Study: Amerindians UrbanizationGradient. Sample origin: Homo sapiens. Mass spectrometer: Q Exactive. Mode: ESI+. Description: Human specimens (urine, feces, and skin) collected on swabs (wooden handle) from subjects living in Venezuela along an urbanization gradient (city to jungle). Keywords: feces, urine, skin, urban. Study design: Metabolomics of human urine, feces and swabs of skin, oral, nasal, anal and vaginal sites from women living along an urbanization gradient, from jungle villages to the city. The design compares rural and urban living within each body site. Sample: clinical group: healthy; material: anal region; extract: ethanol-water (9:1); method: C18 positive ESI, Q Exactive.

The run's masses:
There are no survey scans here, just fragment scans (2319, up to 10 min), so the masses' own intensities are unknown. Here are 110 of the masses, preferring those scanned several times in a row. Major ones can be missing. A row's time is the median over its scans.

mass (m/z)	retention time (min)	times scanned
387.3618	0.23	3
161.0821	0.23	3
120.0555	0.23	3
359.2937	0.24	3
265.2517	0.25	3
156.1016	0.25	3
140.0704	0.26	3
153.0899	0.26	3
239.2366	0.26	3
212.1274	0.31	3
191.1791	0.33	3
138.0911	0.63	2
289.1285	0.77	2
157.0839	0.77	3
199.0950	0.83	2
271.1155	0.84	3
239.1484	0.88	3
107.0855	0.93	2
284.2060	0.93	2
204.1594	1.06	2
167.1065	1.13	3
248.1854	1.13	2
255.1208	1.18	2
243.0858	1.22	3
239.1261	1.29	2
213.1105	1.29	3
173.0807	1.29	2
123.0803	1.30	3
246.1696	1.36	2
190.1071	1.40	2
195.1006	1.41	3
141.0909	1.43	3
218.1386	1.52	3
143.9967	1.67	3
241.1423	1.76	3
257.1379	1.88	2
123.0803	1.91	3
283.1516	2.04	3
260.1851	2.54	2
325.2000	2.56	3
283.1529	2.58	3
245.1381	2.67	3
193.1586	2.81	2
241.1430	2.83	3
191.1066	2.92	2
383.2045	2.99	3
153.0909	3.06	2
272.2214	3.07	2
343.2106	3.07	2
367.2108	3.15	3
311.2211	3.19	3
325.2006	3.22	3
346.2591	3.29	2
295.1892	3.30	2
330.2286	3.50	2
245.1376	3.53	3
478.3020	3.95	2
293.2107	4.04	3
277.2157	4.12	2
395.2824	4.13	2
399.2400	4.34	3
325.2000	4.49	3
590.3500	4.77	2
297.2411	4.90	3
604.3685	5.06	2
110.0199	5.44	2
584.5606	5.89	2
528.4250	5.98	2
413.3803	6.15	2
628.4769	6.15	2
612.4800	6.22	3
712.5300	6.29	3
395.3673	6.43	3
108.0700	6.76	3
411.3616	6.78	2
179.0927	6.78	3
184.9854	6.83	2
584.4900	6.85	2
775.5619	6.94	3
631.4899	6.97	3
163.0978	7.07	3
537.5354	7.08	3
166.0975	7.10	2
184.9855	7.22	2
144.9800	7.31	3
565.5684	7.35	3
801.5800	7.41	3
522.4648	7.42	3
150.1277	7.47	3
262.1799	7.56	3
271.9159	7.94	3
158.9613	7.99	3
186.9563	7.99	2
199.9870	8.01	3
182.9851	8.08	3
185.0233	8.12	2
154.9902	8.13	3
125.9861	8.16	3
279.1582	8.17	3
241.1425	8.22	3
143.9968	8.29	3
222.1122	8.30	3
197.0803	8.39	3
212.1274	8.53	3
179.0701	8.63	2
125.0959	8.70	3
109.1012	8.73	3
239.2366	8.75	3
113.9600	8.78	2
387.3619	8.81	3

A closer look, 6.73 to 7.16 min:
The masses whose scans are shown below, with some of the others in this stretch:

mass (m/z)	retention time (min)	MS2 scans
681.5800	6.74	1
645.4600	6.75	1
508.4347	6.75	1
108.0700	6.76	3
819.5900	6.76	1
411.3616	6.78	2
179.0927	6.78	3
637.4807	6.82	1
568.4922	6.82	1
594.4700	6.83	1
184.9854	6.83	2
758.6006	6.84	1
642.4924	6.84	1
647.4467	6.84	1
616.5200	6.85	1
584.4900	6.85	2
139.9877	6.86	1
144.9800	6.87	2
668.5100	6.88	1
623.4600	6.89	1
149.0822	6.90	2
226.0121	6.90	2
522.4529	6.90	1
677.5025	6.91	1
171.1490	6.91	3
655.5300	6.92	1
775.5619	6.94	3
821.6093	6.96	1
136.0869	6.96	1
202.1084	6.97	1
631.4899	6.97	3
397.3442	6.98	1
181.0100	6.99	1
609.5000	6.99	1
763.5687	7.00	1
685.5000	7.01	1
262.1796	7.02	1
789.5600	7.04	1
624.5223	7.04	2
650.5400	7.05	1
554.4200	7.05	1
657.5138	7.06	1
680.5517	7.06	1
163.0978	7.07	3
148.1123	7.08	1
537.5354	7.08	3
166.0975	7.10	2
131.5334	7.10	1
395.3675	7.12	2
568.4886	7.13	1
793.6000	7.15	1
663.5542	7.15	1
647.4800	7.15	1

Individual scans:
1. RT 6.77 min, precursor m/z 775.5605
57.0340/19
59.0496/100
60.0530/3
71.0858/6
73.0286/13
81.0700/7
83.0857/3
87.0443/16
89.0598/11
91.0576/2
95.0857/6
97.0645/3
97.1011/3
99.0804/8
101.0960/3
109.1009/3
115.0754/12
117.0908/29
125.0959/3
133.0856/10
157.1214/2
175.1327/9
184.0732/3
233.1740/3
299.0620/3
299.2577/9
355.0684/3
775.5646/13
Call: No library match. No confident formula. Small ions: 89.0598 C4H9O2+, 87.0443 C4H7O2+, 73.0286 C3H5O2+, 59.0496 C3H7O+, 57.0340 C3H5O+.

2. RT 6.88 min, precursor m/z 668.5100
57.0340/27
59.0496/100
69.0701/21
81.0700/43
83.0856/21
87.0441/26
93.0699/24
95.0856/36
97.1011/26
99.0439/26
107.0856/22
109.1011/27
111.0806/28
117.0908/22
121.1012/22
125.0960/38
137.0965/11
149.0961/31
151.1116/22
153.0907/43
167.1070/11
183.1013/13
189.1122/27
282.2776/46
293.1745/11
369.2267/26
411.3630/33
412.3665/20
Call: Ion formula probably C38H70NO8+. A better scan would help confirm this.

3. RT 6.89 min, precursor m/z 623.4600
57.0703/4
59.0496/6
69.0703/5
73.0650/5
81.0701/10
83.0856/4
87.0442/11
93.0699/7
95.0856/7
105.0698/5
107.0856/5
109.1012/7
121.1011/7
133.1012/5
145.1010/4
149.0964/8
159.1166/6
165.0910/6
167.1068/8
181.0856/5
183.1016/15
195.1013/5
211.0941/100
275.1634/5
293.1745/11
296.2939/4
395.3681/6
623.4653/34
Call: Ion formula probably C38H64NaO5+. Another ion of the same compound would help confirm this.

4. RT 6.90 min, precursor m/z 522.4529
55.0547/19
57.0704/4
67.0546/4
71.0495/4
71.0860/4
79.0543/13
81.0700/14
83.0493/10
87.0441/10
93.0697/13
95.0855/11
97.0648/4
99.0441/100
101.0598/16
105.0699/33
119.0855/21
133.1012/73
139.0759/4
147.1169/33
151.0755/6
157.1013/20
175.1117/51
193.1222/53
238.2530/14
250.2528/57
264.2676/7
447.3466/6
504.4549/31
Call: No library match. Formula candidates: C32H60NO4+, score 0.48. Small ions: 157.1013 C12H13+, 147.1169 C11H15+, 119.0855 C9H11+, 105.0699 C8H9+, 55.0547 C4H7+.

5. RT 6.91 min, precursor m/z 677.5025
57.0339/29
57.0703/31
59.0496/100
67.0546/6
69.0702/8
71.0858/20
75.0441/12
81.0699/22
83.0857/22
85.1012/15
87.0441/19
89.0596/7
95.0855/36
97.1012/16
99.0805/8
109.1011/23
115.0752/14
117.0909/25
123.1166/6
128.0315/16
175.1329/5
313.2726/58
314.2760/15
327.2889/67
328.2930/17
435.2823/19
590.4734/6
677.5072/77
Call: C37H70N2NaO7+; most likely C37H70N2O7 as [M+Na]+. No structure assigned. Another ion of the same compound would help confirm this.

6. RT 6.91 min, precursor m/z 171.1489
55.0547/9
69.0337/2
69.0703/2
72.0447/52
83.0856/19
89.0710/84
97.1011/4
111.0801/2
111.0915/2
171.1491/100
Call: Assigned product ions: 89.0710 C3H9N2O+, 83.0856 C6H11+, 72.0447 C3H6NO+, 55.0547 C4H7+. C9H19N2O+; most likely C9H18N2O as [M+H]+. No structure assigned.
Chance of each structure for C9H18N2O [M+H]+: 0.28 3-Cyclohexyl-1,1-dimethylurea, CN(C)C(=O)NC1CCCCC1; 0.72 other

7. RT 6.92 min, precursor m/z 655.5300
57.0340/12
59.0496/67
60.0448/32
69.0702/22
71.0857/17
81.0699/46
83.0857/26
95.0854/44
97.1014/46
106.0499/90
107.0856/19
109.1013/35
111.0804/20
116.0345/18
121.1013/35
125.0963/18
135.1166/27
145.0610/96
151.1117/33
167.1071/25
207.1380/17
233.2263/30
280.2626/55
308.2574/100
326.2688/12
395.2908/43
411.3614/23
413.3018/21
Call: Assigned ions: 308.2574 C19H34NO2+, 145.0610 C5H9N2O3+. C37H71N2O7+; most likely C37H70N2O7 as [M+H]+. No structure assigned.

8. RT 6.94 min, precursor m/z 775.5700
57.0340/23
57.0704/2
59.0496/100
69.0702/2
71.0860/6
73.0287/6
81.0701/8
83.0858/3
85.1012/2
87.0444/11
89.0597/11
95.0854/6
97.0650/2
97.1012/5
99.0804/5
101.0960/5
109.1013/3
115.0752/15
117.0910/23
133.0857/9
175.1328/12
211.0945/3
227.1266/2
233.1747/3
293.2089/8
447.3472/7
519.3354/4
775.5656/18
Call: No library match. No confident formula. Small ions: 89.0597 C4H9O2+, 87.0444 C4H7O2+, 81.0701 C6H9+, 59.0496 C3H7O+, 57.0340 C3H5O+.

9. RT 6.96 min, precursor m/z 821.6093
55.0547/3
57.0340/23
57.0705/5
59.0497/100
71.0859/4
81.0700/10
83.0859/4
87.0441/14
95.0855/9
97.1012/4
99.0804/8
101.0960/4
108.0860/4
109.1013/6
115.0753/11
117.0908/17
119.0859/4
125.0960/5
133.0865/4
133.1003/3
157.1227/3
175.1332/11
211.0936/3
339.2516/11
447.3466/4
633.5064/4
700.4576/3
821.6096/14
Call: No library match. No confident formula. Small ions: 95.0855 C7H11+, 87.0441 C4H7O2+, 81.0700 C6H9+, 59.0497 C3H7O+, 57.0340 C3H5O+.

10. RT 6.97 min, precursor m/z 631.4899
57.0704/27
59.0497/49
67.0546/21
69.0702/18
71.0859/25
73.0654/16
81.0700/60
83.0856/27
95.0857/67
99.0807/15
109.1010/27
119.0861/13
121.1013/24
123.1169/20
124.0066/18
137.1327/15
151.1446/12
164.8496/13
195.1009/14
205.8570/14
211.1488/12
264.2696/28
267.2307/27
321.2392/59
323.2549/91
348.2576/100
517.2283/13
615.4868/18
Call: Ion formula C37H68NaO6+; adduct and structure open. Likely class: Glycerolipids. A better scan would help confirm this.

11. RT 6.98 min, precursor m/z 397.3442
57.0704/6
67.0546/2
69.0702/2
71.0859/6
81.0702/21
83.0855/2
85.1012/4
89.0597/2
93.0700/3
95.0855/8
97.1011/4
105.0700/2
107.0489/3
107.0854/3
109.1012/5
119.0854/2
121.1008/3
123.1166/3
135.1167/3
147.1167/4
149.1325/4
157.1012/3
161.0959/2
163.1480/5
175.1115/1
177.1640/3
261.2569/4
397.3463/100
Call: Fragment formulas: 163.1480 C12H19+, 109.1012 C8H13+, 95.0855 C7H11+, 81.0702 C6H9+, 71.0859 C5H11+, 57.0704 C4H9+. C28H45O+; most likely C28H44O as [M+H]+. No structure assigned. Likely class: Steroids and steroid derivatives.
Chance of each structure for C28H44O [M+H]+: 0.10 campesta-3,5-dien-7-one, CC(C)C(C)CCC(C)C1CCC2C3C(=O)C=C4C=CCCC4(C)C3CCC12C; 0.90 other

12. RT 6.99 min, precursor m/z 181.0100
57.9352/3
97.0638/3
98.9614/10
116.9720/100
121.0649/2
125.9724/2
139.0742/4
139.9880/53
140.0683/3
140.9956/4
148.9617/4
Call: Reads as inorganic or metal-containing ion. A better scan would help confirm this.

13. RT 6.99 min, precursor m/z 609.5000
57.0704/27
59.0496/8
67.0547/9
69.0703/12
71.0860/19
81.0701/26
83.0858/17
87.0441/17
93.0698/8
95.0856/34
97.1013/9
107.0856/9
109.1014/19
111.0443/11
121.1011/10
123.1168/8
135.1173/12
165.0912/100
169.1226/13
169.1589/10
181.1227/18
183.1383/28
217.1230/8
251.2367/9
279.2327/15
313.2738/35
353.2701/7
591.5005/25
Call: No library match. Formula candidates: C37H70O4P+, score 0.12. Small ions: 109.1014 C8H13+, 95.0856 C7H11+, 81.0701 C6H9+, 71.0860 C5H11+, 57.0704 C4H9+.

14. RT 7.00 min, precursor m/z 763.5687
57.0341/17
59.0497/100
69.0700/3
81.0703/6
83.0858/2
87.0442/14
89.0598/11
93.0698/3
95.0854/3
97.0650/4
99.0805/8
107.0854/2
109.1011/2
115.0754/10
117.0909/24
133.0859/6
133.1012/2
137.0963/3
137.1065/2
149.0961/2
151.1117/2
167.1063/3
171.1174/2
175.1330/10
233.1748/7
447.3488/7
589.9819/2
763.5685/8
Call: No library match. No confident formula. Small ions: 89.0598 C4H9O2+, 87.0442 C4H7O2+, 81.0703 C6H9+, 59.0497 C3H7O+, 57.0341 C3H5O+.

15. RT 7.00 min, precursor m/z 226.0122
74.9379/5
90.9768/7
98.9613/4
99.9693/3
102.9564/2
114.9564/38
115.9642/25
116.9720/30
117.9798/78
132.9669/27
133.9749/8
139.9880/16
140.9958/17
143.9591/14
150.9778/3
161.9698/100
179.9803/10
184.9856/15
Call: Reads as inorganic or metal-containing ion.

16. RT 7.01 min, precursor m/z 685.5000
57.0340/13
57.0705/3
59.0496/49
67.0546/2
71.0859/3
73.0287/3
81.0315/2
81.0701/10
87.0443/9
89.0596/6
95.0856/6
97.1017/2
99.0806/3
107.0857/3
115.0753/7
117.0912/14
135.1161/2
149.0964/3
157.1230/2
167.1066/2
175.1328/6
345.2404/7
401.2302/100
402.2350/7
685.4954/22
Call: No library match. Formula candidates: C42H69O7+, score 0.14. Small ions: 95.0856 C7H11+, 87.0443 C4H7O2+, 81.0701 C6H9+, 59.0496 C3H7O+, 57.0340 C3H5O+.

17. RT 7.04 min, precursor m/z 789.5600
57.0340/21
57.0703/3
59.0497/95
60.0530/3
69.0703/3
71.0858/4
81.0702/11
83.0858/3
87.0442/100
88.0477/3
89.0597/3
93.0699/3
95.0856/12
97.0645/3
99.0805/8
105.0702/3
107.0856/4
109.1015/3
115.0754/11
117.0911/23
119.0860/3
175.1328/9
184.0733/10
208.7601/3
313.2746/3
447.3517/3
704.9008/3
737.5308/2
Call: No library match. No confident formula. Small ions: 95.0856 C7H11+, 87.0442 C4H7O2+, 81.0702 C6H9+, 59.0497 C3H7O+, 57.0340 C3H5O+.

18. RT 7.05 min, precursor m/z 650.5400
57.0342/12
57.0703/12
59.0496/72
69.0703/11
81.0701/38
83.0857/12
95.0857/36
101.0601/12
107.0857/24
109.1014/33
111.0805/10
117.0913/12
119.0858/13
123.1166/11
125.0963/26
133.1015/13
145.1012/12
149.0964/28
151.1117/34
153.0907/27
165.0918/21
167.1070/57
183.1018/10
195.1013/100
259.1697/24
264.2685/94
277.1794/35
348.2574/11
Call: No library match. No confident formula. Small ions: 149.0964 C10H13O+, 109.1014 C8H13+, 95.0857 C7H11+, 81.0701 C6H9+, 59.0496 C3H7O+.

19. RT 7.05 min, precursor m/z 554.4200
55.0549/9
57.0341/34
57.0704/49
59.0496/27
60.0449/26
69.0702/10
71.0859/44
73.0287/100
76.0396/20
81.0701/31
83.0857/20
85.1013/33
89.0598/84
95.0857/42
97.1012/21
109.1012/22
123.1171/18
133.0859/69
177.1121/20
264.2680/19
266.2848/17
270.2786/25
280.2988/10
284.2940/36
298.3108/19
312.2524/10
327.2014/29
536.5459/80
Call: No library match. No confident formula. Small ions: 95.0857 C7H11+, 89.0598 C4H9O2+, 73.0287 C3H5O2+, 71.0859 C5H11+, 57.0704 C4H9+. Possible markers: 89.0598 (polyethylene glycol unit).

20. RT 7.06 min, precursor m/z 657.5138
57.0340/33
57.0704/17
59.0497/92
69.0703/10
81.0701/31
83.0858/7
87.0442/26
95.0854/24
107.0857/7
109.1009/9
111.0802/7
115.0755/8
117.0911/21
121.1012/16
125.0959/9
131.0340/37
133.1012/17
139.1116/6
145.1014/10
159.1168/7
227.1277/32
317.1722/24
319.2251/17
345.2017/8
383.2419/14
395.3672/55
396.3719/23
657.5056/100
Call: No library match. No confident formula. Small ions: 95.0854 C7H11+, 87.0442 C4H7O2+, 81.0701 C6H9+, 59.0497 C3H7O+, 57.0340 C3H5O+.

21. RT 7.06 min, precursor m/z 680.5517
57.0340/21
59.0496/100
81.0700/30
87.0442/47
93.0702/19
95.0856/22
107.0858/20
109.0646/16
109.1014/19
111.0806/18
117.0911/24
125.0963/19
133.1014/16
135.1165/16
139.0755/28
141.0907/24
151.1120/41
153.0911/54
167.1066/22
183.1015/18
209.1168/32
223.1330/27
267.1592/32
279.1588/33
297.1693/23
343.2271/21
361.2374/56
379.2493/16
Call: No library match. No confident formula. Small ions: 151.1120 C10H15O+, 95.0856 C7H11+, 87.0442 C4H7O2+, 81.0700 C6H9+, 59.0496 C3H7O+.

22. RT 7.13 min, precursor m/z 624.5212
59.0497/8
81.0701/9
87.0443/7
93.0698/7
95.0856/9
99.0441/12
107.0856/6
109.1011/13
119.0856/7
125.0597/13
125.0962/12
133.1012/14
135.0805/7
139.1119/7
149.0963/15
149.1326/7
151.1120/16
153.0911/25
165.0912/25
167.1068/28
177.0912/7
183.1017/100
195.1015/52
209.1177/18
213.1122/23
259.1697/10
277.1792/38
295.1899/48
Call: Fragments: 195.1015 C11H15O3+, 183.1017 C10H15O3+. Ion formula probably C37H70NO6+.

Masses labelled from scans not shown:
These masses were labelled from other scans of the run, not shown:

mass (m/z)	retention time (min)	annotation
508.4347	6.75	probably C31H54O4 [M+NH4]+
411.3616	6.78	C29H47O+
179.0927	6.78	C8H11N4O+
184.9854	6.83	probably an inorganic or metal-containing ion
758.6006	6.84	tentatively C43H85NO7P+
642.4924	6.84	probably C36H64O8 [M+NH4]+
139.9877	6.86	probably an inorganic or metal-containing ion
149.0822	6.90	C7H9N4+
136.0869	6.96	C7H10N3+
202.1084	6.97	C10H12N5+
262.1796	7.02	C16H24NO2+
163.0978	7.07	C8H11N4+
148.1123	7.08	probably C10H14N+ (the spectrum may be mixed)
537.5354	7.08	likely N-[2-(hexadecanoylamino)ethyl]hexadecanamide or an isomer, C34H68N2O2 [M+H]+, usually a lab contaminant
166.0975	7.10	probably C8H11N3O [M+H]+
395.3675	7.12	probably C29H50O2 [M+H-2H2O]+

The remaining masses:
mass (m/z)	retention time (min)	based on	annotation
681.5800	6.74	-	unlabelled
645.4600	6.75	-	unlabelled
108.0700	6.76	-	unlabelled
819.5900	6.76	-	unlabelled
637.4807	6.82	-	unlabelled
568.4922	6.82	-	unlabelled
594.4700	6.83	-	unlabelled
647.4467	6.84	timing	probably [M+Na]+ of the molecule that gives 642.4924 (C36H64O8)
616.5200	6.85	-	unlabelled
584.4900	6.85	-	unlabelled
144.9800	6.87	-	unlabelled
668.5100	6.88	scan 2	tentatively C38H70NO8+
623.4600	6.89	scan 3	tentatively C38H64NaO5+
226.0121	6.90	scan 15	probably an inorganic or metal-containing ion
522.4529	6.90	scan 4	unlabelled
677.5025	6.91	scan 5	probably C37H70N2O7 [M+Na]+
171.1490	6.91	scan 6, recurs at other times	probably C9H18N2O [M+H]+ (perhaps background, or a peak's tail)
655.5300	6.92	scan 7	probably C37H70N2O7 [M+H]+
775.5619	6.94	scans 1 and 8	unlabelled
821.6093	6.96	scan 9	unlabelled
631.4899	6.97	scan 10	probably C37H68NaO6+
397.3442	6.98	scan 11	probably C28H44O [M+H]+
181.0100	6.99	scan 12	probably an inorganic or metal-containing ion
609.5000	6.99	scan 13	unlabelled
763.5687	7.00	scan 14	unlabelled
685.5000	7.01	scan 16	unlabelled
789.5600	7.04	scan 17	unlabelled
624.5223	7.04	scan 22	tentatively C37H70NO6+
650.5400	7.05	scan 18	unlabelled
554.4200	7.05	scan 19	unlabelled
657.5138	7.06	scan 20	unlabelled
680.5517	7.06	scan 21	unlabelled
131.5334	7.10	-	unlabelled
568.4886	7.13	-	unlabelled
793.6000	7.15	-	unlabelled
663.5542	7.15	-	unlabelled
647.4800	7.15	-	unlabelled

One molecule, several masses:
- At 6.84 min, 2 masses probably come from one molecule, C36H64O8: 642.4924 [M+NH4]+ and 647.4467 [M+Na]+.